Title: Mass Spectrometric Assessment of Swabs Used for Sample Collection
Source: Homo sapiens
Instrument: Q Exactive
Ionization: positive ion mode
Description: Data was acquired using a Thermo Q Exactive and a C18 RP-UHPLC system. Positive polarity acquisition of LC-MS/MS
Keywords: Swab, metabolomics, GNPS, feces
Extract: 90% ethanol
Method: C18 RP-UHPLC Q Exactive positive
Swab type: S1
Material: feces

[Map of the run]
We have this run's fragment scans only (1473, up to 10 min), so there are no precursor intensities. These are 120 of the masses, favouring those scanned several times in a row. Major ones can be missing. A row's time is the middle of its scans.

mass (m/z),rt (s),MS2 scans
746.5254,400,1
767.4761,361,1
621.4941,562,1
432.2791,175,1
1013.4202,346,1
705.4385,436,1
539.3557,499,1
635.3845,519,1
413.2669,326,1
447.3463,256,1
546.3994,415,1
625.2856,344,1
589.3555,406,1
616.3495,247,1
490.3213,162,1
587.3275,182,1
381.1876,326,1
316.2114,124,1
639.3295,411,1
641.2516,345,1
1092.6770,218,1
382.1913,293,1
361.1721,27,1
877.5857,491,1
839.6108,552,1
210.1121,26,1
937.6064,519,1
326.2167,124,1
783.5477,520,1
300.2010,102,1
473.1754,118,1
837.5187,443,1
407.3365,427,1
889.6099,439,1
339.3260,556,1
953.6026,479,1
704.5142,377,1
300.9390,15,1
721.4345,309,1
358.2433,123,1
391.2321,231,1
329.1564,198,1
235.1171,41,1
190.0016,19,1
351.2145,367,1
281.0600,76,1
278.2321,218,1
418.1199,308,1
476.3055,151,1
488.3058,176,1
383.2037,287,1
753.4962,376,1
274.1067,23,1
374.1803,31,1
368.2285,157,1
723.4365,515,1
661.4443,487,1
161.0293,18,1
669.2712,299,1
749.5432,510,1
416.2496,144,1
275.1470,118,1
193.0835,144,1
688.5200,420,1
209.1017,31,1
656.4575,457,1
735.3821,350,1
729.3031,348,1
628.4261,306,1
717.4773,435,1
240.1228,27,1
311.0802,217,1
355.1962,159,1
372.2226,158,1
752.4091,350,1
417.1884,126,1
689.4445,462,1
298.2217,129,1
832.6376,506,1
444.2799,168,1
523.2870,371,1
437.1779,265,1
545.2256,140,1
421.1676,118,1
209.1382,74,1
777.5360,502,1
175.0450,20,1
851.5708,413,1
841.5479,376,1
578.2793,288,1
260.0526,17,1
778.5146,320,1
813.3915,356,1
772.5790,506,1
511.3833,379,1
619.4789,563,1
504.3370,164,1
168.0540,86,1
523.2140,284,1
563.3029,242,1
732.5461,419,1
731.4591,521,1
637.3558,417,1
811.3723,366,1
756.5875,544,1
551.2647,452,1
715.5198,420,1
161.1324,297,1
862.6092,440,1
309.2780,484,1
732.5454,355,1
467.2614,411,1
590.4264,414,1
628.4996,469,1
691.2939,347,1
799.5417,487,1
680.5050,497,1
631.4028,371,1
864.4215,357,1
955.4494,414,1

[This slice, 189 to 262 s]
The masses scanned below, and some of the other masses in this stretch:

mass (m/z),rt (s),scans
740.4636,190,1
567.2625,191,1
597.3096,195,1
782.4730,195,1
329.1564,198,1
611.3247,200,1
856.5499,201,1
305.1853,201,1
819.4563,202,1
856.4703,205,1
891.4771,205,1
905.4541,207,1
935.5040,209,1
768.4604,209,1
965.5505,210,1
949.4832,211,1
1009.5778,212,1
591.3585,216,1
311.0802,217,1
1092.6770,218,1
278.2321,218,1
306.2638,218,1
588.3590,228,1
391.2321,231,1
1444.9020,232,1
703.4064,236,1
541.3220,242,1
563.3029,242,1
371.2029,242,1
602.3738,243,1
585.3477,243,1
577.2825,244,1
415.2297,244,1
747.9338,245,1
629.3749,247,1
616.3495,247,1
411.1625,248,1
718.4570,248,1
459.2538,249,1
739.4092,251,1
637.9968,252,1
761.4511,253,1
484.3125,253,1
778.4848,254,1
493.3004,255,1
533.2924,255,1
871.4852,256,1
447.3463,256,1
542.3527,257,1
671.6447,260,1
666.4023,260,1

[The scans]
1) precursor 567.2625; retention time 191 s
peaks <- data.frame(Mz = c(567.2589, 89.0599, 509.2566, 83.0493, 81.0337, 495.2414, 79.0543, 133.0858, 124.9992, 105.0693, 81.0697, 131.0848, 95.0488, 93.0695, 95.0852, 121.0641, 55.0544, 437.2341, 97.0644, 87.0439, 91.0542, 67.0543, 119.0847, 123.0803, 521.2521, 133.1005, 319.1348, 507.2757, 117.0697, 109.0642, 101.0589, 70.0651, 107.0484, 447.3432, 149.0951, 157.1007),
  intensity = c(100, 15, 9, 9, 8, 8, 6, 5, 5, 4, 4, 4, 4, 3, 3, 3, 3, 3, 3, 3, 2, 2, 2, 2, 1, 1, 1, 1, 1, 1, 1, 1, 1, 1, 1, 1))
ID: Fragments with one fitting formula: 157.1007 C12H13+, 117.0697 C9H9+, 105.0693 C8H9+, 95.0852 C7H11+, 93.0695 C7H9+, 91.0542 C7H7+, 89.0599 C4H9O2+, 87.0439 C4H7O2+, 83.0493 C5H7O+, 81.0697 C6H9+, 81.0337 C5H5O+, 79.0543 C6H7+, 70.0651 C4H8N+, 67.0543 C5H7+, 55.0544 C4H7+. Tentative formulas, best first: C29H45O7P2+ 0.45. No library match.

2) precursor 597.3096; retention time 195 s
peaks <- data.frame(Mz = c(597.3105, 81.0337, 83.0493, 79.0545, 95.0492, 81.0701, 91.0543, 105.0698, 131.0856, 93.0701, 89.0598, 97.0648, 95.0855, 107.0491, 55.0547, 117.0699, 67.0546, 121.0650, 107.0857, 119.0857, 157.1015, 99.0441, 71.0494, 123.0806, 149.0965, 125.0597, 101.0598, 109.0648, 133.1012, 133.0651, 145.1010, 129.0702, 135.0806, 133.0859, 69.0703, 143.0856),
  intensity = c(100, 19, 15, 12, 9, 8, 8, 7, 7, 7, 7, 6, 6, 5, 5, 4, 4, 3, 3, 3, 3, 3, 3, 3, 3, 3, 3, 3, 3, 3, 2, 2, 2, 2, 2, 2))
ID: Likely formula C25H50O14 ([M+Na]+, ion C25H50NaO14+). This ion alone may not settle the call.
Peak formulas, by exact mass:
  m/z 597.3105 C25H50NaO14+ (precursor)
  m/z 157.1015 C12H13+
  m/z 149.0965 C10H13O+
  m/z 145.1010 C11H13+
  m/z 143.0856 C11H11+
  m/z 135.0806 C9H11O+
  m/z 133.0651 C9H9O+
  m/z 131.0856 C10H11+
  m/z 129.0702 C10H9+
  m/z 125.0597 C7H9O2+
  m/z 123.0806 C8H11O+
  m/z 121.0650 C8H9O+
  m/z 119.0857 C9H11+
  m/z 117.0699 C9H9+
  m/z 109.0648 C7H9O+
  m/z 107.0857 C8H11+
  m/z 107.0491 C7H7O+
  m/z 105.0698 C8H9+
  m/z 101.0598 C5H9O2+
  m/z 99.0441 C5H7O2+
  m/z 97.0648 C6H9O+
  m/z 95.0855 C7H11+
  m/z 95.0492 C6H7O+
  m/z 93.0701 C7H9+
  m/z 91.0543 C7H7+
  m/z 89.0598 C4H9O2+
  m/z 83.0493 C5H7O+
  m/z 81.0701 C6H9+
  m/z 81.0337 C5H5O+
  m/z 79.0545 C6H7+
  m/z 71.0494 C4H7O+
  m/z 69.0703 C5H9+
  m/z 67.0546 C5H7+
  m/z 55.0547 C4H7+

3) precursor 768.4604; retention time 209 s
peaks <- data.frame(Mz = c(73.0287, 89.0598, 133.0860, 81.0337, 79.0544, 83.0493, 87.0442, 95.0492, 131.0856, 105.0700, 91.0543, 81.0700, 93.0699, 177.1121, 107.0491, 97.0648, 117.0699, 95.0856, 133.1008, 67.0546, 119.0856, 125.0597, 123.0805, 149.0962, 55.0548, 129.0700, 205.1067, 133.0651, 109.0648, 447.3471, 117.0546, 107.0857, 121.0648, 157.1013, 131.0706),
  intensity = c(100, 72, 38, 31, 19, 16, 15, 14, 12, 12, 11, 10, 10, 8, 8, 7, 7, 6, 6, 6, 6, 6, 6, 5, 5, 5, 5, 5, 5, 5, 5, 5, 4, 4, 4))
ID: Fragments with one fitting formula: 149.0962 C10H13O+, 131.0856 C10H11+, 129.0700 C10H9+, 125.0597 C7H9O2+, 123.0805 C8H11O+, 119.0856 C9H11+, 117.0699 C9H9+, 107.0491 C7H7O+, 105.0700 C8H9+, 97.0648 C6H9O+, 95.0856 C7H11+, 95.0492 C6H7O+, 93.0699 C7H9+, 91.0543 C7H7+, 89.0598 C4H9O2+, 87.0442 C4H7O2+, 83.0493 C5H7O+, 81.0700 C6H9+, 81.0337 C5H5O+, 79.0544 C6H7+, 73.0287 C3H5O2+, 67.0546 C5H7+, 55.0548 C4H7+. No formula scored well. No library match.

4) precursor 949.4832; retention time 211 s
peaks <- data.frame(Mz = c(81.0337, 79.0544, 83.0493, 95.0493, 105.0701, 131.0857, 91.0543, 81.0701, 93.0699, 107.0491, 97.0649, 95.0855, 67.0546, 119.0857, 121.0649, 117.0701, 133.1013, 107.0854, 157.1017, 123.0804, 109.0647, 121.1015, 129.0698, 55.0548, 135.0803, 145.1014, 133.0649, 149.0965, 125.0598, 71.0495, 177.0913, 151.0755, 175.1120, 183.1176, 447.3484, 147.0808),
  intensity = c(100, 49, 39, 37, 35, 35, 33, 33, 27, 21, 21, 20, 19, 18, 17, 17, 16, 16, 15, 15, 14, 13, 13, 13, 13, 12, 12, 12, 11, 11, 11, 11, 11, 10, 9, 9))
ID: Fragments with one fitting formula: 157.1017 C12H13+, 149.0965 C10H13O+, 145.1014 C11H13+, 131.0857 C10H11+, 129.0698 C10H9+, 125.0598 C7H9O2+, 123.0804 C8H11O+, 121.1015 C9H13+, 121.0649 C8H9O+, 119.0857 C9H11+, 117.0701 C9H9+, 107.0854 C8H11+, 107.0491 C7H7O+, 105.0701 C8H9+, 97.0649 C6H9O+, 95.0855 C7H11+, 95.0493 C6H7O+, 93.0699 C7H9+, 91.0543 C7H7+, 83.0493 C5H7O+, 81.0701 C6H9+, 81.0337 C5H5O+, 79.0544 C6H7+, 71.0495 C4H7O+, 67.0546 C5H7+, 55.0548 C4H7+. No formula scored well. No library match.

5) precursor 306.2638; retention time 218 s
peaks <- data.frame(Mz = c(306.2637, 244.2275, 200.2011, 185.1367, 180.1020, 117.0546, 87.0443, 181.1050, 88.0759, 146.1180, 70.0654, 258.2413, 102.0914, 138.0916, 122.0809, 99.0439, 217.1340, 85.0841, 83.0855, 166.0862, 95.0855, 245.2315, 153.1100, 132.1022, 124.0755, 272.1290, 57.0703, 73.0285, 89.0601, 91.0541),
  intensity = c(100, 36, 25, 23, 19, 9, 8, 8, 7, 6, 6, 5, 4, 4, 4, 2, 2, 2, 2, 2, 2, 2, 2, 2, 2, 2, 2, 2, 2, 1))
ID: Tentative composition C16H36NO4+.
Peak formulas, by exact mass:
  m/z 306.2637 C16H36NO4+ (precursor)
  m/z 244.2275 C14H30NO2+ (C2H6O2 lost)
  m/z 200.2011 C12H26NO+
  m/z 146.1180 C7H16NO2+
  m/z 138.0916 C8H12NO+
  m/z 132.1022 C6H14NO2+
  m/z 124.0755 C7H10NO+
  m/z 122.0809 C4H12NO3+
  m/z 117.0546 C5H9O3+
  m/z 102.0914 C5H12NO+
  m/z 99.0439 C5H7O2+
  m/z 95.0855 C7H11+
  m/z 91.0541 C7H7+
  m/z 88.0759 C4H10NO+
  m/z 87.0443 C4H7O2+
  m/z 83.0855 C6H11+
  m/z 73.0285 C3H5O2+
  m/z 70.0654 C4H8N+
  m/z 57.0703 C4H9+

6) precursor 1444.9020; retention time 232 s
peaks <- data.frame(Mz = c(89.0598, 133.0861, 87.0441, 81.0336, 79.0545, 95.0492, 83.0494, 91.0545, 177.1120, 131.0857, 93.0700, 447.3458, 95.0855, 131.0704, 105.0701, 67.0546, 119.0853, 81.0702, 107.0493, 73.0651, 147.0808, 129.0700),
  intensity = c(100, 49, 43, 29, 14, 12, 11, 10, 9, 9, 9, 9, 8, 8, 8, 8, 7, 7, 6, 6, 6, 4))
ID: Fragments with one fitting formula: 131.0857 C10H11+, 131.0704 C6H11O3+, 119.0853 C9H11+, 107.0493 C7H7O+, 105.0701 C8H9+, 95.0855 C7H11+, 95.0492 C6H7O+, 93.0700 C7H9+, 91.0545 C7H7+, 89.0598 C4H9O2+, 87.0441 C4H7O2+, 83.0494 C5H7O+, 81.0702 C6H9+, 81.0336 C5H5O+, 79.0545 C6H7+, 73.0651 C4H9O+, 67.0546 C5H7+. No formula scored well. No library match.

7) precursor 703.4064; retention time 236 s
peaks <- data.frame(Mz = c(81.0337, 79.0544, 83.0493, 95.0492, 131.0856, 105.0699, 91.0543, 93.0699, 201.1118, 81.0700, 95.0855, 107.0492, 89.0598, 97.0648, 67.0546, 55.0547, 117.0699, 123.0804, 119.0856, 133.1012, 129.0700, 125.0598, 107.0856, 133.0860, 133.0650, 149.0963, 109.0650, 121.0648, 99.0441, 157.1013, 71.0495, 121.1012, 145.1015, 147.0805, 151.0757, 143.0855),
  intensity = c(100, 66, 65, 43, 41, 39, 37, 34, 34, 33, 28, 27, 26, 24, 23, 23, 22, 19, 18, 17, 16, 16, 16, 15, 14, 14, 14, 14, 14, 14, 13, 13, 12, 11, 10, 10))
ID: Fragments with one fitting formula: 157.1013 C12H13+, 149.0963 C10H13O+, 145.1015 C11H13+, 143.0855 C11H11+, 131.0856 C10H11+, 129.0700 C10H9+, 125.0598 C7H9O2+, 123.0804 C8H11O+, 121.1012 C9H13+, 121.0648 C8H9O+, 119.0856 C9H11+, 117.0699 C9H9+, 109.0650 C7H9O+, 107.0856 C8H11+, 107.0492 C7H7O+, 105.0699 C8H9+, 99.0441 C5H7O2+, 97.0648 C6H9O+, 95.0855 C7H11+, 95.0492 C6H7O+, 93.0699 C7H9+, 91.0543 C7H7+, 89.0598 C4H9O2+, 83.0493 C5H7O+, 81.0700 C6H9+, 81.0337 C5H5O+, 79.0544 C6H7+, 71.0495 C4H7O+, 67.0546 C5H7+, 55.0547 C4H7+. Tentative formulas, best first: C39H59O11+ 0.16. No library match.

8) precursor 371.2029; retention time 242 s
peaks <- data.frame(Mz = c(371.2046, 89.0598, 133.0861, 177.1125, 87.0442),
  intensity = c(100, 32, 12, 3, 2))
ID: Fragments with one fitting formula: 89.0598 C4H9O2+, 87.0442 C4H7O2+. Tentative formulas, best first: C14H31N2O9+ 0.23. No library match.

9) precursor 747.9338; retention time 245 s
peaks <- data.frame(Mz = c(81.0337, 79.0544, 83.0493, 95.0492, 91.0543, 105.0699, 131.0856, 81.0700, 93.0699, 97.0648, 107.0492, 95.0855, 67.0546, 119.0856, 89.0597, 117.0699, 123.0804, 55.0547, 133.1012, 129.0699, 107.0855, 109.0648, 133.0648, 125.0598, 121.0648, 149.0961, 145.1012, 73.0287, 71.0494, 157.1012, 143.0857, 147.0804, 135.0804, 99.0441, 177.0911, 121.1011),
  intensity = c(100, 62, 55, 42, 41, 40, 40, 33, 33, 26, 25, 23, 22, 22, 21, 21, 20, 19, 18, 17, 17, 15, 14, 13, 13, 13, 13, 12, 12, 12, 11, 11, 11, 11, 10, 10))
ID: Fragments with one fitting formula: 157.1012 C12H13+, 149.0961 C10H13O+, 145.1012 C11H13+, 143.0857 C11H11+, 135.0804 C9H11O+, 131.0856 C10H11+, 129.0699 C10H9+, 125.0598 C7H9O2+, 123.0804 C8H11O+, 121.1011 C9H13+, 121.0648 C8H9O+, 119.0856 C9H11+, 117.0699 C9H9+, 109.0648 C7H9O+, 107.0855 C8H11+, 107.0492 C7H7O+, 105.0699 C8H9+, 99.0441 C5H7O2+, 97.0648 C6H9O+, 95.0855 C7H11+, 95.0492 C6H7O+, 93.0699 C7H9+, 91.0543 C7H7+, 89.0597 C4H9O2+, 83.0493 C5H7O+, 81.0700 C6H9+, 81.0337 C5H5O+, 79.0544 C6H7+, 73.0287 C3H5O2+, 71.0494 C4H7O+, 67.0546 C5H7+, 55.0547 C4H7+. No formula scored well. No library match.

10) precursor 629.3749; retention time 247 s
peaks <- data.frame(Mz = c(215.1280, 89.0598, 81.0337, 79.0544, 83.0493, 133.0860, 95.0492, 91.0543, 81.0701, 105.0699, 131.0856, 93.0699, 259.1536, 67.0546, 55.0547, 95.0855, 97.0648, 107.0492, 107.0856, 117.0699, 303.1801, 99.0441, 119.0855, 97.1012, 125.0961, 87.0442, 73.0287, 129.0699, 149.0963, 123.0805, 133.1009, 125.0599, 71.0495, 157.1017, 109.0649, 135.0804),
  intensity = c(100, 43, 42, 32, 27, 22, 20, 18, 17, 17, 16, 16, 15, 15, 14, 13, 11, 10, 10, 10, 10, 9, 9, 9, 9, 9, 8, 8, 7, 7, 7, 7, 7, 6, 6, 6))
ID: Likely formula C29H56O14 ([M+H]+, ion C29H57O14+). A better scan would help confirm this.
Candidates for C29H56O14 [M+H]+, with the chance of each:
  O=C(O)CCCCCCCC(=O)OCCOCCOCCOCCOCCOCCOCCOCCOCCOCCO (in silico) (0.12)
  O=C(CCCCCCCC(=O)OCCOCCOCCOCCOCCO)OCCOCCOCCOCCOCCO (in silico) (0.03)
  O=C(CCCCCCCC(=O)OCCOCCOCCOCCOCCOCCO)OCCOCCOCCOCCO (in silico) (0.03)
  something else (0.82)
Peak formulas, by exact mass:
  m/z 303.1801 C15H27O6+
  m/z 259.1536 C13H23O5+
  m/z 215.1280 C11H19O4+
  m/z 157.1017 C12H13+
  m/z 149.0963 C10H13O+
  m/z 135.0804 C9H11O+
  m/z 131.0856 C10H11+
  m/z 129.0699 C10H9+
  m/z 125.0961 C8H13O+
  m/z 125.0599 C7H9O2+
  m/z 123.0805 C8H11O+
  m/z 119.0855 C9H11+
  m/z 117.0699 C9H9+
  m/z 109.0649 C7H9O+
  m/z 107.0856 C8H11+
  m/z 107.0492 C7H7O+
  m/z 105.0699 C8H9+
  m/z 99.0441 C5H7O2+
  m/z 97.1012 C7H13+
  m/z 97.0648 C6H9O+
  m/z 95.0855 C7H11+
  m/z 95.0492 C6H7O+
  m/z 93.0699 C7H9+
  m/z 91.0543 C7H7+
  m/z 89.0598 C4H9O2+
  m/z 87.0442 C4H7O2+
  m/z 83.0493 C5H7O+
  m/z 81.0701 C6H9+
  m/z 81.0337 C5H5O+
  m/z 79.0544 C6H7+
  m/z 73.0287 C3H5O2+
  m/z 71.0495 C4H7O+
  m/z 67.0546 C5H7+
  m/z 55.0547 C4H7+

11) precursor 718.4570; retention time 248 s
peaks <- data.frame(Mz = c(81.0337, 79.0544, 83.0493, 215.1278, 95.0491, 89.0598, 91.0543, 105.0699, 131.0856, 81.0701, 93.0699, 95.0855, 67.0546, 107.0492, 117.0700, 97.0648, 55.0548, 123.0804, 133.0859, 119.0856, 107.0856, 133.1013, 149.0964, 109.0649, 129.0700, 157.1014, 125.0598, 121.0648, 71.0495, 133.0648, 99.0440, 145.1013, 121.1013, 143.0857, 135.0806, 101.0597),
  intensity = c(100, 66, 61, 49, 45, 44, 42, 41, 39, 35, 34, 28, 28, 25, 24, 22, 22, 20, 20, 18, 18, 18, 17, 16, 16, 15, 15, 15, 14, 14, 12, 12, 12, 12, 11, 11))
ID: Fragments with one fitting formula: 157.1014 C12H13+, 149.0964 C10H13O+, 145.1013 C11H13+, 143.0857 C11H11+, 135.0806 C9H11O+, 131.0856 C10H11+, 129.0700 C10H9+, 125.0598 C7H9O2+, 123.0804 C8H11O+, 121.1013 C9H13+, 121.0648 C8H9O+, 119.0856 C9H11+, 117.0700 C9H9+, 109.0649 C7H9O+, 107.0856 C8H11+, 107.0492 C7H7O+, 105.0699 C8H9+, 101.0597 C5H9O2+, 99.0440 C5H7O2+, 97.0648 C6H9O+, 95.0855 C7H11+, 95.0491 C6H7O+, 93.0699 C7H9+, 91.0543 C7H7+, 89.0598 C4H9O2+, 83.0493 C5H7O+, 81.0701 C6H9+, 81.0337 C5H5O+, 79.0544 C6H7+, 71.0495 C4H7O+, 67.0546 C5H7+, 55.0548 C4H7+. Tentative formulas, best first: C33H68NO15+ 0.42. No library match.

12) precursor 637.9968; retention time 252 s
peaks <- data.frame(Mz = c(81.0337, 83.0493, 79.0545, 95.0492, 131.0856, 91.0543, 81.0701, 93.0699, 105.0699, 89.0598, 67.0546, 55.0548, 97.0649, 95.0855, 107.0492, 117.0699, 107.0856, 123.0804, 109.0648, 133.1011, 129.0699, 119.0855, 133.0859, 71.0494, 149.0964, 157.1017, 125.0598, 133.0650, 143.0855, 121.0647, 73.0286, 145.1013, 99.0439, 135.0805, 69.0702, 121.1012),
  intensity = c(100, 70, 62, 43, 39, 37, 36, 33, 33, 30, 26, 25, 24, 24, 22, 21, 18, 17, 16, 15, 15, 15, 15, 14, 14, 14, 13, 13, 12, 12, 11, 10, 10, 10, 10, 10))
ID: Fragments with one fitting formula: 157.1017 C12H13+, 149.0964 C10H13O+, 145.1013 C11H13+, 143.0855 C11H11+, 135.0805 C9H11O+, 131.0856 C10H11+, 129.0699 C10H9+, 125.0598 C7H9O2+, 123.0804 C8H11O+, 121.1012 C9H13+, 121.0647 C8H9O+, 119.0855 C9H11+, 117.0699 C9H9+, 109.0648 C7H9O+, 107.0856 C8H11+, 107.0492 C7H7O+, 105.0699 C8H9+, 97.0649 C6H9O+, 95.0855 C7H11+, 95.0492 C6H7O+, 93.0699 C7H9+, 91.0543 C7H7+, 89.0598 C4H9O2+, 83.0493 C5H7O+, 81.0701 C6H9+, 81.0337 C5H5O+, 79.0545 C6H7+, 73.0286 C3H5O2+, 71.0494 C4H7O+, 69.0702 C5H9+, 67.0546 C5H7+, 55.0548 C4H7+. No formula scored well. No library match.

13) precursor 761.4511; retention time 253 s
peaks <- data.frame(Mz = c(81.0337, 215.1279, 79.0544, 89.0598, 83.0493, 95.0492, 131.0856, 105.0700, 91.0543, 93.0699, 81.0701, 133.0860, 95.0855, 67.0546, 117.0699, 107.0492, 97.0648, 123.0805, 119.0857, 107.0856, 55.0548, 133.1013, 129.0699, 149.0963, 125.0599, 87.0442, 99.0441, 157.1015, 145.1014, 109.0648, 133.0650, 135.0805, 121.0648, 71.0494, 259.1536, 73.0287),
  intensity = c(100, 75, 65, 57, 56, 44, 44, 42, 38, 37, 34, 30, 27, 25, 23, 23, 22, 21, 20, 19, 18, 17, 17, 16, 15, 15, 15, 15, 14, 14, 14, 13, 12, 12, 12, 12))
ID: Tentative composition C35H69O17+. This ion alone may not settle the call.
Peak formulas, by exact mass:
  m/z 259.1536 C13H23O5+
  m/z 215.1279 C11H19O4+
  m/z 157.1015 C12H13+
  m/z 149.0963 C10H13O+
  m/z 145.1014 C11H13+
  m/z 135.0805 C9H11O+
  m/z 133.0650 C9H9O+
  m/z 131.0856 C10H11+
  m/z 129.0699 C10H9+
  m/z 125.0599 C7H9O2+
  m/z 123.0805 C8H11O+
  m/z 121.0648 C8H9O+
  m/z 119.0857 C9H11+
  m/z 117.0699 C9H9+
  m/z 109.0648 C7H9O+
  m/z 107.0856 C8H11+
  m/z 107.0492 C7H7O+
  m/z 105.0700 C8H9+
  m/z 99.0441 C5H7O2+
  m/z 97.0648 C6H9O+
  m/z 95.0855 C7H11+
  m/z 95.0492 C6H7O+
  m/z 93.0699 C7H9+
  m/z 91.0543 C7H7+
  m/z 89.0598 C4H9O2+
  m/z 87.0442 C4H7O2+
  m/z 83.0493 C5H7O+
  m/z 81.0701 C6H9+
  m/z 81.0337 C5H5O+
  m/z 79.0544 C6H7+
  m/z 73.0287 C3H5O2+
  m/z 71.0494 C4H7O+
  m/z 67.0546 C5H7+
  m/z 55.0548 C4H7+

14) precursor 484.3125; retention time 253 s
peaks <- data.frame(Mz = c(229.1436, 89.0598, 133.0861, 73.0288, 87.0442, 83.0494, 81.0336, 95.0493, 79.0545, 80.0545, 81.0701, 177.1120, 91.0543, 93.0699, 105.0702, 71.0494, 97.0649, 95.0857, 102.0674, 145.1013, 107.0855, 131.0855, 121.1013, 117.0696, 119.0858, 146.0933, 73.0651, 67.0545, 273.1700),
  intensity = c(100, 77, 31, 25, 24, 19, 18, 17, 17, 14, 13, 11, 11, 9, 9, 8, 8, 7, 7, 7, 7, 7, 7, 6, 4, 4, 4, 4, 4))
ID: Likely formula C22H42O10 ([M+NH4]+, ion C22H46NO10+).
Candidates for C22H42O10 [M+NH4]+, with the chance of each:
  bis[2-[2-(2-hydroxyethoxy)ethoxy]ethyl] decanedioate, O=C(CCCCCCCCC(=O)OCCOCCOCCO)OCCOCCOCCO (0.12)
  O=C(O)CCCCCCCCC(=O)OCCOCCOCCOCCOCCOCCO (in silico) (0.06)
  something else (0.82)
Peak formulas, by exact mass:
  m/z 229.1436 C12H21O4+
  m/z 145.1013 C11H13+
  m/z 131.0855 C10H11+
  m/z 121.1013 C9H13+
  m/z 119.0858 C9H11+
  m/z 117.0696 C9H9+
  m/z 107.0855 C8H11+
  m/z 105.0702 C8H9+
  m/z 97.0649 C6H9O+
  m/z 95.0857 C7H11+
  m/z 95.0493 C6H7O+
  m/z 93.0699 C7H9+
  m/z 91.0543 C7H7+
  m/z 89.0598 C4H9O2+
  m/z 87.0442 C4H7O2+
  m/z 83.0494 C5H7O+
  m/z 81.0701 C6H9+
  m/z 81.0336 C5H5O+
  m/z 79.0545 C6H7+
  m/z 73.0651 C4H9O+
  m/z 73.0288 C3H5O2+
  m/z 71.0494 C4H7O+
  m/z 67.0545 C5H7+

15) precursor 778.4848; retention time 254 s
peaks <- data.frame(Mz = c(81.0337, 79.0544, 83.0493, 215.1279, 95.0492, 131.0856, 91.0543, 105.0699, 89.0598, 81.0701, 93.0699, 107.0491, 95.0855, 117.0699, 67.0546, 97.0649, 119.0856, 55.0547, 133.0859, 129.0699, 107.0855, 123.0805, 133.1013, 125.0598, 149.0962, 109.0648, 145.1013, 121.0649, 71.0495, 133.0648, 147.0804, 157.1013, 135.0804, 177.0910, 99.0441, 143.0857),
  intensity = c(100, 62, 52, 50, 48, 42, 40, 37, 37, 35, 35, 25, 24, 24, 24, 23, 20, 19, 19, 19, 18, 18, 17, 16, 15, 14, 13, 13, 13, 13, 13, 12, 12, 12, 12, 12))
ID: Fragments with one fitting formula: 157.1013 C12H13+, 149.0962 C10H13O+, 145.1013 C11H13+, 143.0857 C11H11+, 135.0804 C9H11O+, 131.0856 C10H11+, 129.0699 C10H9+, 125.0598 C7H9O2+, 123.0805 C8H11O+, 121.0649 C8H9O+, 119.0856 C9H11+, 117.0699 C9H9+, 109.0648 C7H9O+, 107.0855 C8H11+, 107.0491 C7H7O+, 105.0699 C8H9+, 99.0441 C5H7O2+, 97.0649 C6H9O+, 95.0855 C7H11+, 95.0492 C6H7O+, 93.0699 C7H9+, 91.0543 C7H7+, 89.0598 C4H9O2+, 83.0493 C5H7O+, 81.0701 C6H9+, 81.0337 C5H5O+, 79.0544 C6H7+, 71.0495 C4H7O+, 67.0546 C5H7+, 55.0547 C4H7+. No formula scored well. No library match.

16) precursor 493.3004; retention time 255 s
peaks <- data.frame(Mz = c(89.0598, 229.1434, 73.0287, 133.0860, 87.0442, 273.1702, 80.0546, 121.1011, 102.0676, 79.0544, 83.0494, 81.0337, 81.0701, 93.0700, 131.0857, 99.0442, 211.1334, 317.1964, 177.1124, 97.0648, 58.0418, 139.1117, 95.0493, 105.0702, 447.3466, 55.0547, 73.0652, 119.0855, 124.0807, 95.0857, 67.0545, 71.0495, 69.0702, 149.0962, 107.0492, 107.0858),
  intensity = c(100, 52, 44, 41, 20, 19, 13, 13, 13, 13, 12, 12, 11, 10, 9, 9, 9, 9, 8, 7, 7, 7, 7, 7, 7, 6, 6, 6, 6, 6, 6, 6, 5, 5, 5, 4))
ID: Tentative composition C24H45O10+.
Peak formulas, by exact mass:
  m/z 317.1964 C16H29O6+
  m/z 273.1702 C14H25O5+
  m/z 229.1434 C12H21O4+
  m/z 211.1334 C12H19O3+
  m/z 149.0962 C10H13O+
  m/z 139.1117 C9H15O+
  m/z 131.0857 C10H11+
  m/z 121.1011 C9H13+
  m/z 119.0855 C9H11+
  m/z 107.0858 C8H11+
  m/z 107.0492 C7H7O+
  m/z 105.0702 C8H9+
  m/z 99.0442 C5H7O2+
  m/z 97.0648 C6H9O+
  m/z 95.0857 C7H11+
  m/z 95.0493 C6H7O+
  m/z 93.0700 C7H9+
  m/z 89.0598 C4H9O2+
  m/z 87.0442 C4H7O2+
  m/z 83.0494 C5H7O+
  m/z 81.0701 C6H9+
  m/z 81.0337 C5H5O+
  m/z 79.0544 C6H7+
  m/z 73.0652 C4H9O+
  m/z 73.0287 C3H5O2+
  m/z 71.0495 C4H7O+
  m/z 69.0702 C5H9+
  m/z 67.0545 C5H7+
  m/z 55.0547 C4H7+

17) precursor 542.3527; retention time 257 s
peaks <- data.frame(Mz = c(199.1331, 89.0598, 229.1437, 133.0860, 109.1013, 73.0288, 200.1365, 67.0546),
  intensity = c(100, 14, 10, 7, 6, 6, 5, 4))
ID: Likely formula C25H48O11 ([M+NH4]+, ion C25H52NO11+).
Peak formulas, by exact mass:
  m/z 229.1437 C12H21O4+
  m/z 199.1331 C11H19O3+
  m/z 109.1013 C8H13+
  m/z 89.0598 C4H9O2+
  m/z 73.0288 C3H5O2+
  m/z 67.0546 C5H7+

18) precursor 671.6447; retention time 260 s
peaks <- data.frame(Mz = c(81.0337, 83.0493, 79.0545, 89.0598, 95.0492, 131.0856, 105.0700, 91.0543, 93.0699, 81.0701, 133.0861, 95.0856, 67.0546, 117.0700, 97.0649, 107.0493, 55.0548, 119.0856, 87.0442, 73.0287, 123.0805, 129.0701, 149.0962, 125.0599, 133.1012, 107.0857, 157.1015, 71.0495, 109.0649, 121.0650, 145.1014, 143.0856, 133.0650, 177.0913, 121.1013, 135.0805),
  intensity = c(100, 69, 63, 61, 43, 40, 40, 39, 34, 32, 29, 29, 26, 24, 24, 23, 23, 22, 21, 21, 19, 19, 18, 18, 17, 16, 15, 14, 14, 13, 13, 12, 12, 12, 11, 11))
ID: Fragments with one fitting formula: 157.1015 C12H13+, 149.0962 C10H13O+, 145.1014 C11H13+, 143.0856 C11H11+, 135.0805 C9H11O+, 131.0856 C10H11+, 129.0701 C10H9+, 125.0599 C7H9O2+, 123.0805 C8H11O+, 121.1013 C9H13+, 121.0650 C8H9O+, 119.0856 C9H11+, 117.0700 C9H9+, 109.0649 C7H9O+, 107.0857 C8H11+, 107.0493 C7H7O+, 105.0700 C8H9+, 97.0649 C6H9O+, 95.0856 C7H11+, 95.0492 C6H7O+, 93.0699 C7H9+, 91.0543 C7H7+, 89.0598 C4H9O2+, 87.0442 C4H7O2+, 83.0493 C5H7O+, 81.0701 C6H9+, 81.0337 C5H5O+, 79.0545 C6H7+, 73.0287 C3H5O2+, 71.0495 C4H7O+, 67.0546 C5H7+, 55.0548 C4H7+. No formula scored well. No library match.

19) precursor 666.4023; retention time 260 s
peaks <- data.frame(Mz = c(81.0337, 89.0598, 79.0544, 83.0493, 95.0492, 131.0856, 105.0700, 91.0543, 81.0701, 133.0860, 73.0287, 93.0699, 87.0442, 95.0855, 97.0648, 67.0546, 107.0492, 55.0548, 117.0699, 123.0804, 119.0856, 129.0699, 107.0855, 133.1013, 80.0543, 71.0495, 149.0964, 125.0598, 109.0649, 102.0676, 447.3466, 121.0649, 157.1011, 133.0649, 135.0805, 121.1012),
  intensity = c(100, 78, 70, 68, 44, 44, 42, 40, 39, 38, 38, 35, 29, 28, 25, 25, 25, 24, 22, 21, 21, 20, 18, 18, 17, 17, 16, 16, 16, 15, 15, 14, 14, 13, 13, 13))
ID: Fragments with one fitting formula: 157.1011 C12H13+, 149.0964 C10H13O+, 135.0805 C9H11O+, 131.0856 C10H11+, 129.0699 C10H9+, 125.0598 C7H9O2+, 123.0804 C8H11O+, 121.1012 C9H13+, 121.0649 C8H9O+, 119.0856 C9H11+, 117.0699 C9H9+, 109.0649 C7H9O+, 107.0855 C8H11+, 107.0492 C7H7O+, 105.0700 C8H9+, 97.0648 C6H9O+, 95.0855 C7H11+, 95.0492 C6H7O+, 93.0699 C7H9+, 91.0543 C7H7+, 89.0598 C4H9O2+, 87.0442 C4H7O2+, 83.0493 C5H7O+, 81.0701 C6H9+, 81.0337 C5H5O+, 79.0544 C6H7+, 73.0287 C3H5O2+, 71.0495 C4H7O+, 67.0546 C5H7+, 55.0548 C4H7+. Tentative formulas, best first: C32H60NO13+ 0.13. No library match.

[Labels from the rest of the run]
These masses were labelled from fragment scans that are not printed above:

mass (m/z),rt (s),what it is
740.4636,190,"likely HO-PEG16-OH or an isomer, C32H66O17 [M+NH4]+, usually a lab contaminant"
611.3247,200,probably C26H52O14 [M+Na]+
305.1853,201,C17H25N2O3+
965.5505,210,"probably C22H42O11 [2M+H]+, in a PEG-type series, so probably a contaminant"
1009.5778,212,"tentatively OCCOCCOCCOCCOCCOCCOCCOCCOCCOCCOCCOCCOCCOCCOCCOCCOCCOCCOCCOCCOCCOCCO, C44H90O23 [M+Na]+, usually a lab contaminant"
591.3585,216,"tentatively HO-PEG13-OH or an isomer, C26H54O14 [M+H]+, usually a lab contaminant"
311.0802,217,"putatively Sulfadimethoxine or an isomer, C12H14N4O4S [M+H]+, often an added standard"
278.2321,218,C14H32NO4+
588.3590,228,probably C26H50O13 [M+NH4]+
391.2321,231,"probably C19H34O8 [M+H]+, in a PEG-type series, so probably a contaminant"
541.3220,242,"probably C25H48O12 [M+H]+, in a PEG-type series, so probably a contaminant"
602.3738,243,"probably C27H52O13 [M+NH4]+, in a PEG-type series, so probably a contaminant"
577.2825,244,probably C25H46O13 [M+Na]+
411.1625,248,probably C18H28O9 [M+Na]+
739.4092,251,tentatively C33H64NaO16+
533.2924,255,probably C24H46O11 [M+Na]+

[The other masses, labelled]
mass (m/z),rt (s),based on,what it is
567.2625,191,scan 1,unassigned
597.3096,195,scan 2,probably C25H50O14 [M+Na]+
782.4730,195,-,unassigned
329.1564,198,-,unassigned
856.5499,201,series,"probably an ethoxylated polymer, in a series with steps of C2H4O"
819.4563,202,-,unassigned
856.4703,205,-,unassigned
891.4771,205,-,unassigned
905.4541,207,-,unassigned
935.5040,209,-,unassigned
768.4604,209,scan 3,unassigned
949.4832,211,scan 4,unassigned
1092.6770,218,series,"probably an ethoxylated polymer, in a series with steps of C2H4O"
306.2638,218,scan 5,tentatively C16H36NO4+
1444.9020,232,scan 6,unassigned
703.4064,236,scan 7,unassigned
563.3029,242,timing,"probably [M+Na]+ of the molecule that gives 541.3220 (C25H48O12), in a PEG-type series, so probably a contaminant"
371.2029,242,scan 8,unassigned
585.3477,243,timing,"probably [M+H]+ of the molecule that gives 602.3738 (C27H52O13), in a PEG-type series, so probably a contaminant"
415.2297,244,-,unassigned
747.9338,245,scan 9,unassigned
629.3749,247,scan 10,"probably C29H56O14 [M+H]+, in a PEG-type series, so probably a contaminant"
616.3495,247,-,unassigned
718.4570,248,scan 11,unassigned
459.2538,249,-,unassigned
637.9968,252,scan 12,unassigned
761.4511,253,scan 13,tentatively C35H69O17+
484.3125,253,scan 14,probably C22H42O10 [M+NH4]+
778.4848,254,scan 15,unassigned
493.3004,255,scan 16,tentatively C24H45O10+
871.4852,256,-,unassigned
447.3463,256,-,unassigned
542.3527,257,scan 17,probably C25H48O11 [M+NH4]+
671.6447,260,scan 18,unassigned
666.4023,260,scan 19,unassigned

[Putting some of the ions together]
- At 242 s, 2 masses probably come from one molecule, C25H48O12, in a PEG-type series, so probably a contaminant: 541.3220 [M+H]+ and 563.3029 [M+Na]+.
- At 243 s, 2 masses probably come from one molecule, C27H52O13, in a PEG-type series, so probably a contaminant: 602.3738 [M+NH4]+ and 585.3477 [M+H]+.